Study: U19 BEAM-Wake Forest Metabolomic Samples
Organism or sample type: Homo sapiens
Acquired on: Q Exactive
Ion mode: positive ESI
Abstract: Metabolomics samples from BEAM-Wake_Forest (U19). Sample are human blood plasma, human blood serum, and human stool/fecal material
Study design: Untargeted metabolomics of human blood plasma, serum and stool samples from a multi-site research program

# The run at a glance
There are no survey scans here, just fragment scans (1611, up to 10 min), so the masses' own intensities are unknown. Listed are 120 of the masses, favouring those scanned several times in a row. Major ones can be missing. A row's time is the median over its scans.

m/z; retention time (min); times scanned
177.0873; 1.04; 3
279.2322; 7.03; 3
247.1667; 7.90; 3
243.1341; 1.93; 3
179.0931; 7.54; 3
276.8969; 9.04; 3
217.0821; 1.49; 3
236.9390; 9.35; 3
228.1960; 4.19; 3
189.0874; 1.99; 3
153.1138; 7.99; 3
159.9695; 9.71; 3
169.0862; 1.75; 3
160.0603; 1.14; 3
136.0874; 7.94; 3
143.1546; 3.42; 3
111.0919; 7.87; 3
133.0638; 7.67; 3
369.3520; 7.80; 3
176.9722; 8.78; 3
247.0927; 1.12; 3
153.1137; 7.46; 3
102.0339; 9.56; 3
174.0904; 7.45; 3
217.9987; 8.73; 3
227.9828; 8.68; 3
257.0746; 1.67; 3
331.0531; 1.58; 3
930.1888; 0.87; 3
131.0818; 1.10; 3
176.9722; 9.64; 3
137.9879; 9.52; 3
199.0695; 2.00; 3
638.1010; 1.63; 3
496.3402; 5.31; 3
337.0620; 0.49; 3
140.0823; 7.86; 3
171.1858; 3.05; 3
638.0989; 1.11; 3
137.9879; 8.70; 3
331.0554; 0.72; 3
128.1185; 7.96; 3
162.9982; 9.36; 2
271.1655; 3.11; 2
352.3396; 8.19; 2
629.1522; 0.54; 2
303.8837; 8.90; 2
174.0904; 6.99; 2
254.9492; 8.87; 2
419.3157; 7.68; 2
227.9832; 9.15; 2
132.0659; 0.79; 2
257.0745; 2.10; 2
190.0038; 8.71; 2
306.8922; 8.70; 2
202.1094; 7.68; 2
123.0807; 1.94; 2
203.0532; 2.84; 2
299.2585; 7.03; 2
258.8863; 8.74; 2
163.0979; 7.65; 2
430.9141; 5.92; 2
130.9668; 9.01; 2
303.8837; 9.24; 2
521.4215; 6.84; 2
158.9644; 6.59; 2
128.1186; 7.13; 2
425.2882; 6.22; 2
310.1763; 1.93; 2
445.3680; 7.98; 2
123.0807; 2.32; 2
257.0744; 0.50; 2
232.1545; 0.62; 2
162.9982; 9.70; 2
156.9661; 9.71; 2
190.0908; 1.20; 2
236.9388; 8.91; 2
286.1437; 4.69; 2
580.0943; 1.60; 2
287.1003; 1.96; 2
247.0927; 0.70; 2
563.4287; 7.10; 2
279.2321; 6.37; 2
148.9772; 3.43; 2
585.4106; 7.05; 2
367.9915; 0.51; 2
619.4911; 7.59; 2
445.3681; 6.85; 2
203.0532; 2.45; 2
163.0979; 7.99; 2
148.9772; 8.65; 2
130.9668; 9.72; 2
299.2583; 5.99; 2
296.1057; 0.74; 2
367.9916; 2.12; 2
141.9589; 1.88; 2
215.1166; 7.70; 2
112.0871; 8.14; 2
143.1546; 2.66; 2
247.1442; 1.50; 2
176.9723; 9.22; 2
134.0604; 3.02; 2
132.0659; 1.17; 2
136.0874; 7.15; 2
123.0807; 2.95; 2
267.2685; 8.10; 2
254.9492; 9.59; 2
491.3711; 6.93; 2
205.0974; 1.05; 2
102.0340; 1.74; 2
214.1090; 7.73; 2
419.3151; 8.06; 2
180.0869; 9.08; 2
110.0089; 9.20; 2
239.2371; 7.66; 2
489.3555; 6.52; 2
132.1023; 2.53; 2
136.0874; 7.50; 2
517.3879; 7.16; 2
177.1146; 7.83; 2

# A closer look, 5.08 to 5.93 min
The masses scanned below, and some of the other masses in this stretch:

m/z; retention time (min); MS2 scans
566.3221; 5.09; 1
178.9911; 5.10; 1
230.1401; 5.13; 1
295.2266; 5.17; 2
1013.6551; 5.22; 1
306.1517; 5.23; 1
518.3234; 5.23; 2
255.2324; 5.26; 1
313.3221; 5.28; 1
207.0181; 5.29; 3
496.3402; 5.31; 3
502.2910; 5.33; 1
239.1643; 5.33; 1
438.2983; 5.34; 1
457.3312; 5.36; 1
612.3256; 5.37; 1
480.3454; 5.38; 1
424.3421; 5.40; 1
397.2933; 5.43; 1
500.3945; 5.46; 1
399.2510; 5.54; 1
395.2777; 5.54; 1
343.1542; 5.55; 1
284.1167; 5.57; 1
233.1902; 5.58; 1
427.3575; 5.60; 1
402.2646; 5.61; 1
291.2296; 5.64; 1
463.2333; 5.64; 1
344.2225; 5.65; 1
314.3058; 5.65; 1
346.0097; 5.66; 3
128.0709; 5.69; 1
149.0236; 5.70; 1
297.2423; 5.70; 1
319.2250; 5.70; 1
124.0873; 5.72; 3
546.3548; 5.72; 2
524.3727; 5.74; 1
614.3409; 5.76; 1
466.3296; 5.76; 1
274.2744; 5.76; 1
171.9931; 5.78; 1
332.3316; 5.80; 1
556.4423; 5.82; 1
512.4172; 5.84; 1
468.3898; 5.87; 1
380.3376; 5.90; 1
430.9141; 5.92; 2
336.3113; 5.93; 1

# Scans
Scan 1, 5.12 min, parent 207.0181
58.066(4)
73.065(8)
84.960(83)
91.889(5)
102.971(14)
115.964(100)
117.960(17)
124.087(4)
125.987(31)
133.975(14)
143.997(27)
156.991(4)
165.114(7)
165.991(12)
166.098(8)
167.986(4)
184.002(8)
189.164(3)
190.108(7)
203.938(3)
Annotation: Reads as inorganic or metal-containing ion. Confidence 0.80.

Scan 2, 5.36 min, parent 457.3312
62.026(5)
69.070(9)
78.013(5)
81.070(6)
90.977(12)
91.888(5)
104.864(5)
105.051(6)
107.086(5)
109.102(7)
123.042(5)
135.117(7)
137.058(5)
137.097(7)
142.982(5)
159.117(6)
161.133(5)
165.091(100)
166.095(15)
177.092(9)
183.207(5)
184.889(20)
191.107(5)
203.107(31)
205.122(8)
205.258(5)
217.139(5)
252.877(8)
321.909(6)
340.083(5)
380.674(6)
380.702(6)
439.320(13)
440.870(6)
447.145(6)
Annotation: [M+H]+ of C29H44O4; a weak lead is CC(=CCCC(C)=CCCC1(C)CCc2c(C)c(O)c(C)c(C)c2O1)CCC=C(CO)CO or something close to it. Confidence 0.50. Class: Prenol lipids.
Ranked candidates for C29H44O4 [M+H]+: CC(=CCCC(C)=CCCC1(C)CCc2c(C)c(O)c(C)c(C)c2O1)CCC=C(CO)CO (0.40); other (0.60)
Peak assignments: 69.070 = C5H9+; 81.070 = C6H9+; 107.086 = C8H11+; 109.102 = C8H13+; 135.117 = C10H15+; 137.097 = C9H13O+; 159.117 = C12H15+; 161.133 = C12H17+; 165.091 = C10H13O2+; 177.092 = C11H13O2+; 191.107 = C12H15O2+; 203.107 = C13H15O2+; 205.122 = C13H17O2+; 439.320 = C29H43O3+ (loss of H2O)

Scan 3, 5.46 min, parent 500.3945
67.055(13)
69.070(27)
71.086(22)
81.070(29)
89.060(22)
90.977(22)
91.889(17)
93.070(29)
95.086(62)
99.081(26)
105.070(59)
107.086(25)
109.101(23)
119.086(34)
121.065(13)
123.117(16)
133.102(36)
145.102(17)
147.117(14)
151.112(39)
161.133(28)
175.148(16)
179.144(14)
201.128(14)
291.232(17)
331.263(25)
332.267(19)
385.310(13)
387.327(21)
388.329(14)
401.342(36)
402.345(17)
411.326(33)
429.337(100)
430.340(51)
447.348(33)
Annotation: Likely formula C28H50O6 ([M+NH4]+, ion C28H54NO6+). Confidence 0.88.
Peak assignments: 67.055 = C5H7+; 69.070 = C5H9+; 71.086 = C5H11+; 81.070 = C6H9+; 93.070 = C7H9+; 95.086 = C7H11+; 99.081 = C6H11O+; 105.070 = C8H9+; 107.086 = C8H11+; 109.101 = C8H13+; 119.086 = C9H11+; 121.065 = C8H9O+; 123.117 = C9H15+; 133.102 = C10H13+; 145.102 = C11H13+; 147.117 = C11H15+; 151.112 = C10H15O+; 161.133 = C12H17+; 175.148 = C13H19+; 179.144 = C12H19O+; 201.128 = C14H17O+; 385.310 = C26H41O2+; 387.327 = C26H43O2+; 401.342 = C27H45O2+; 411.326 = C28H43O2+; 429.337 = C28H45O3+; 447.348 = C28H47O4+ (loss of 2 H2O + NH3)

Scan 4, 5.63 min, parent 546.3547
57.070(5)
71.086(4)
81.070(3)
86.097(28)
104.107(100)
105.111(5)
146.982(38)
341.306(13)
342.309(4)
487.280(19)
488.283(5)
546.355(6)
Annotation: Likely formula C26H54NO7P ([M+Na]+, ion C26H54NNaO7P+). Confidence 0.96. Class: Glycerophospholipids.
Peak assignments: 57.070 = C4H9+; 71.086 = C5H11+; 86.097 = C5H12N+; 104.107 = C5H14NO+; 146.982 = C2H5NaO4P+; 341.306 = C21H41O3+; 487.280 = C23H45NaO7P+ (loss of C3H9N); 546.355 = C26H54NNaO7P+ precursor

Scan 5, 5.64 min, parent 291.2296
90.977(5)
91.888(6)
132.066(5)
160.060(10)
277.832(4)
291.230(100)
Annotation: The ion is C17H32NaO2+. Another ion of the same compound would help confirm this.

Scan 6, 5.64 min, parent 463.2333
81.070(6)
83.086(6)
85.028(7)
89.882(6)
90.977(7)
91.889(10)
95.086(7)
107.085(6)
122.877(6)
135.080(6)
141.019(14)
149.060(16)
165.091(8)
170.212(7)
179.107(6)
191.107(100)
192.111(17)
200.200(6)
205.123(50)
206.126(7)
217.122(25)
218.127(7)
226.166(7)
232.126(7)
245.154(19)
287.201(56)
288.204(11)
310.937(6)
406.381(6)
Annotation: Ion formula probably C25H35O8+. Confidence 0.85.
Peak assignments: 81.070 = C6H9+; 83.086 = C6H11+; 85.028 = C4H5O2+; 95.086 = C7H11+; 107.085 = C8H11+; 135.080 = C9H11O+; 141.019 = C6H5O4+; 149.060 = C9H9O2+; 165.091 = C10H13O2+; 179.107 = C11H15O2+; 191.107 = C12H15O2+; 205.123 = C13H17O2+; 217.122 = C14H17O2+; 245.154 = C16H21O2+; 287.201 = C19H27O2+

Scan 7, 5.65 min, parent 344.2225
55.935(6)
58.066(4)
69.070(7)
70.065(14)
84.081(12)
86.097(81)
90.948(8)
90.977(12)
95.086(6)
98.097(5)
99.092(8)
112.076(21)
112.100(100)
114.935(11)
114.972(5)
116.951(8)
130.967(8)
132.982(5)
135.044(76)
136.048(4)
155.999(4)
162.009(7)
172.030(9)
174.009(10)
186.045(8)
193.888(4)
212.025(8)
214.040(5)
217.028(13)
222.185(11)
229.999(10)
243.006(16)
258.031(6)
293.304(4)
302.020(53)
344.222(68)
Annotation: The ion is C21H30NO3+.

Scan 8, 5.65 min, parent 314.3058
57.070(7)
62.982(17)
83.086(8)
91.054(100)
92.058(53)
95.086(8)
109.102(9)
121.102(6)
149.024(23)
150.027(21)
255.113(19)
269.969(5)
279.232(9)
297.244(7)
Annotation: Ion formula probably C19H40NO2+. This spectrum alone may not be enough to confirm it. Much of the strong signal is not assigned to this ion.

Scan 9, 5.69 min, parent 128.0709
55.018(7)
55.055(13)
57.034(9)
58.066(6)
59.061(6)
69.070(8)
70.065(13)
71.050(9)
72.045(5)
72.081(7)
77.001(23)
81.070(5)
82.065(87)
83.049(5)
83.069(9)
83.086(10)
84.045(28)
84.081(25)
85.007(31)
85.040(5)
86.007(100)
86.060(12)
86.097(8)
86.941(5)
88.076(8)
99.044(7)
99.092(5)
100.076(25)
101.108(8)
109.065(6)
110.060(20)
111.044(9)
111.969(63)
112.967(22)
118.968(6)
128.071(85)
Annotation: Ion formula probably C6H10NO2+.

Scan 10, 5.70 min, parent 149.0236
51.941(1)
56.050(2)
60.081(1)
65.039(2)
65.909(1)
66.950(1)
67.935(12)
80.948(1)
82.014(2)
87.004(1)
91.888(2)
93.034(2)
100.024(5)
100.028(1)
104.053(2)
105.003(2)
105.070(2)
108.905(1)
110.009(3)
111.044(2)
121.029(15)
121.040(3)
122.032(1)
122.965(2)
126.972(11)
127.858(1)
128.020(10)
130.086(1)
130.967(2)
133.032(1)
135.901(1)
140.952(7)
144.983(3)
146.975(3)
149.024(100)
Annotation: The ion is C8H5O3+.

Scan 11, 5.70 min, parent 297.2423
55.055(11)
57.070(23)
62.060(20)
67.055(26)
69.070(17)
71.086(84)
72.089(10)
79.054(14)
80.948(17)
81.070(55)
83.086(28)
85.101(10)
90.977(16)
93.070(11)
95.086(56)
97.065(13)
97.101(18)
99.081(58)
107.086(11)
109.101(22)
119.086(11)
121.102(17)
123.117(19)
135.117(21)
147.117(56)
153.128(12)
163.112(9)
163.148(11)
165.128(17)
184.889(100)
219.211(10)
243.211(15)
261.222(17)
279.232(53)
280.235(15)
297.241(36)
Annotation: The ion is C18H33O3+. Confidence 1.00.
Peak assignments: 55.055 = C4H7+; 57.070 = C4H9+; 67.055 = C5H7+; 69.070 = C5H9+; 71.086 = C5H11+; 79.054 = C6H7+; 81.070 = C6H9+; 83.086 = C6H11+; 85.101 = C6H13+; 93.070 = C7H9+; 95.086 = C7H11+; 97.065 = C6H9O+; 97.101 = C7H13+; 99.081 = C6H11O+; 107.086 = C8H11+; 109.101 = C8H13+; 119.086 = C9H11+; 121.102 = C9H13+; 123.117 = C9H15+; 135.117 = C10H15+; 147.117 = C11H15+; 153.128 = C10H17O+; 163.112 = C11H15O+; 163.148 = C12H19+; 165.128 = C11H17O+; 219.211 = C16H27+ (loss of C2H6O3); 243.211 = C18H27+ (loss of 3 H2O); 261.222 = C18H29O+ (loss of 2 H2O); 279.232 = C18H31O2+ (loss of H2O); 297.241 = C18H33O3+ precursor

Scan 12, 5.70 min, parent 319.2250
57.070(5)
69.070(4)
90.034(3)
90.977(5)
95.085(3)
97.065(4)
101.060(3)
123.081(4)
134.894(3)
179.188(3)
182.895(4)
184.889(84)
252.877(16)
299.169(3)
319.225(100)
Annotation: The ion is C18H32NaO3+. Another ion of the same compound would help confirm this.

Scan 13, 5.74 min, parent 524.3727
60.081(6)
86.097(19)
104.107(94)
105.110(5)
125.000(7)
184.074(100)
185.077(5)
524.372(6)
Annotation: Comes out with scan 4, and together they fit one molecule, C26H54NO7P, as [M+Na]+ there and [M+H]+ here. LPC 18:0, C26H54NO7P, [M+H]+; lysophosphatidylcholine by its class-specific fragments.
Peak assignments: 60.081 = C3H10N+; 86.097 = C5H12N+; 104.107 = C5H14NO+; 125.000 = C2H6O4P+; 184.074 = C5H15NO4P+; 524.372 = C26H55NO7P+ precursor

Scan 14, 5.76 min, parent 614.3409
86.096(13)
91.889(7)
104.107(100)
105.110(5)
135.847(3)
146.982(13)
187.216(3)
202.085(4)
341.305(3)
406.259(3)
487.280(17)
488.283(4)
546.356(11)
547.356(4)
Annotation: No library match. Formula: undetermined. Low-mass fragments fit 104.107 C5H14NO+, 86.096 C5H12N+. Possible markers: 104.107 (choline).

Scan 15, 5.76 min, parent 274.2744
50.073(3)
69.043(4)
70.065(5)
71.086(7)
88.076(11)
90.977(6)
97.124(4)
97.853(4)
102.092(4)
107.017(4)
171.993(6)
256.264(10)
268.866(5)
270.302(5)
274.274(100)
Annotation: The ion is C16H36NO2+.

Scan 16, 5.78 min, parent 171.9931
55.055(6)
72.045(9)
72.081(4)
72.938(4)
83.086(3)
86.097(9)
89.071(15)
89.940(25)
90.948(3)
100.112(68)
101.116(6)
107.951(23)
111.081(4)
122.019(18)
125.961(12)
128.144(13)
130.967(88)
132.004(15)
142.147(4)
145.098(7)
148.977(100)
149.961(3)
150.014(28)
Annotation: Reads as inorganic or metal-containing ion. Confidence 0.80.

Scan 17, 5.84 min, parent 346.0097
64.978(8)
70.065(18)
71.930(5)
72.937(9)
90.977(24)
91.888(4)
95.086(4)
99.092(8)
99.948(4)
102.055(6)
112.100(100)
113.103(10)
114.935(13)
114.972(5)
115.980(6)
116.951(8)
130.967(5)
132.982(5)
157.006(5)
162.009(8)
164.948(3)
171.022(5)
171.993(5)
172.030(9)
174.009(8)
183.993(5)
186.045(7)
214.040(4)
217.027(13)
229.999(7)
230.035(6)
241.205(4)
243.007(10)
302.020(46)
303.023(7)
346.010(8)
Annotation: Likely iron adduct ion: FeC10H14N2O8+. Confidence 0.56.

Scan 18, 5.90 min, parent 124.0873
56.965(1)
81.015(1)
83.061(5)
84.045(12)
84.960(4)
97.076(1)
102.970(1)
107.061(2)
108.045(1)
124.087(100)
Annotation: Ion formula probably C6H10N3+.

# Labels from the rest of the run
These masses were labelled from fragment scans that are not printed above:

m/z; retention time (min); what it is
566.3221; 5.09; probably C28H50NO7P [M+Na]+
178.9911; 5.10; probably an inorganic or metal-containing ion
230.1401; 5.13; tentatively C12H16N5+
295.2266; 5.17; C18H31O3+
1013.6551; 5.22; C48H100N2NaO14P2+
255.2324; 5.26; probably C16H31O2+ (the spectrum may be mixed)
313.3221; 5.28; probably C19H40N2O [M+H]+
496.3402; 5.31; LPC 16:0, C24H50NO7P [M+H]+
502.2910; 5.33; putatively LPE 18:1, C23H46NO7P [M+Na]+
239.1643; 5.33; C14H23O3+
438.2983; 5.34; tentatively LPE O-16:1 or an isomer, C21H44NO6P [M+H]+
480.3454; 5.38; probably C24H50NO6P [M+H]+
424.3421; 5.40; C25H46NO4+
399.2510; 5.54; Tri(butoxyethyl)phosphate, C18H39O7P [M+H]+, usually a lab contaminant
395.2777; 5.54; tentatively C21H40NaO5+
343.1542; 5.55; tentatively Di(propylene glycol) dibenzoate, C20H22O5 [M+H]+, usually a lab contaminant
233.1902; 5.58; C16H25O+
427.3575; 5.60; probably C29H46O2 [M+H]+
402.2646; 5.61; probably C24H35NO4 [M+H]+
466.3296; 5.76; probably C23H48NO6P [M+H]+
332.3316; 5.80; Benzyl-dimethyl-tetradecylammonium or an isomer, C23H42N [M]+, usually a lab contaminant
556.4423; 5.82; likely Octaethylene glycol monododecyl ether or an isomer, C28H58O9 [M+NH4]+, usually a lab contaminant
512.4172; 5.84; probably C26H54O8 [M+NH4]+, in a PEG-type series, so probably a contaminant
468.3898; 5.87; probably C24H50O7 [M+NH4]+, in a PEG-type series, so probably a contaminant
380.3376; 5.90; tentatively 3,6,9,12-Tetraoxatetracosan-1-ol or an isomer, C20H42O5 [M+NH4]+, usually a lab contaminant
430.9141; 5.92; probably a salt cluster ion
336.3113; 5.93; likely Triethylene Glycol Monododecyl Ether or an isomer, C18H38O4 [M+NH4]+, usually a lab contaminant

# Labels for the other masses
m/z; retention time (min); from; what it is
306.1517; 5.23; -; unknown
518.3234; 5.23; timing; probably [M+Na]+ of the molecule that gives 496.3402 (LPC 16:0)
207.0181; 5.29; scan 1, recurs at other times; probably an inorganic or metal-containing ion (perhaps background, or a peak's tail)
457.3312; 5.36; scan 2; tentatively CC(=CCCC(C)=CCCC1(C)CCc2c(C)c(O)c(C)c(C)c2O1)CCC=C(CO)CO or an isomer, C29H44O4 [M+H]+
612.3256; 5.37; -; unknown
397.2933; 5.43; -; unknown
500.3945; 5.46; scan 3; probably C28H50O6 [M+NH4]+
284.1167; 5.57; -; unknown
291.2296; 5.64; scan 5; probably C17H32NaO2+
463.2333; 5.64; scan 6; tentatively C25H35O8+
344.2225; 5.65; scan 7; probably C21H30NO3+
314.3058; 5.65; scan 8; tentatively C19H40NO2+ (the spectrum may be mixed)
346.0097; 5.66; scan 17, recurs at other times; probably an iron adduct ion (perhaps background, or a peak's tail)
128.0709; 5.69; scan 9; tentatively C6H10NO2+
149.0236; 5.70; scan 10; probably C8H5O3+
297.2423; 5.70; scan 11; C18H33O3+
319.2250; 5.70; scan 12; probably C18H32NaO3+
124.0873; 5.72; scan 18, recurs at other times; tentatively C6H10N3+ (perhaps background, or a peak's tail)
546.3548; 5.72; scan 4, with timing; probably [M+Na]+ of the molecule that gives 524.3727 (LPC 18:0)
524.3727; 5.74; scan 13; LPC 18:0, C26H54NO7P [M+H]+
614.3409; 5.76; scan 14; unknown
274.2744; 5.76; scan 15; probably C16H36NO2+
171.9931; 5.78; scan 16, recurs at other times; probably an inorganic or metal-containing ion (perhaps background, or a peak's tail)

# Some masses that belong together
- At 5.31 min, 2 masses probably come from one molecule, LPC 16:0 (C24H50NO7P): 496.3402 [M+H]+ and 518.3234 [M+Na]+.
- At 5.74 min, 2 masses probably come from one molecule, LPC 18:0 (C26H54NO7P): 524.3727 [M+H]+ and 546.3548 [M+Na]+.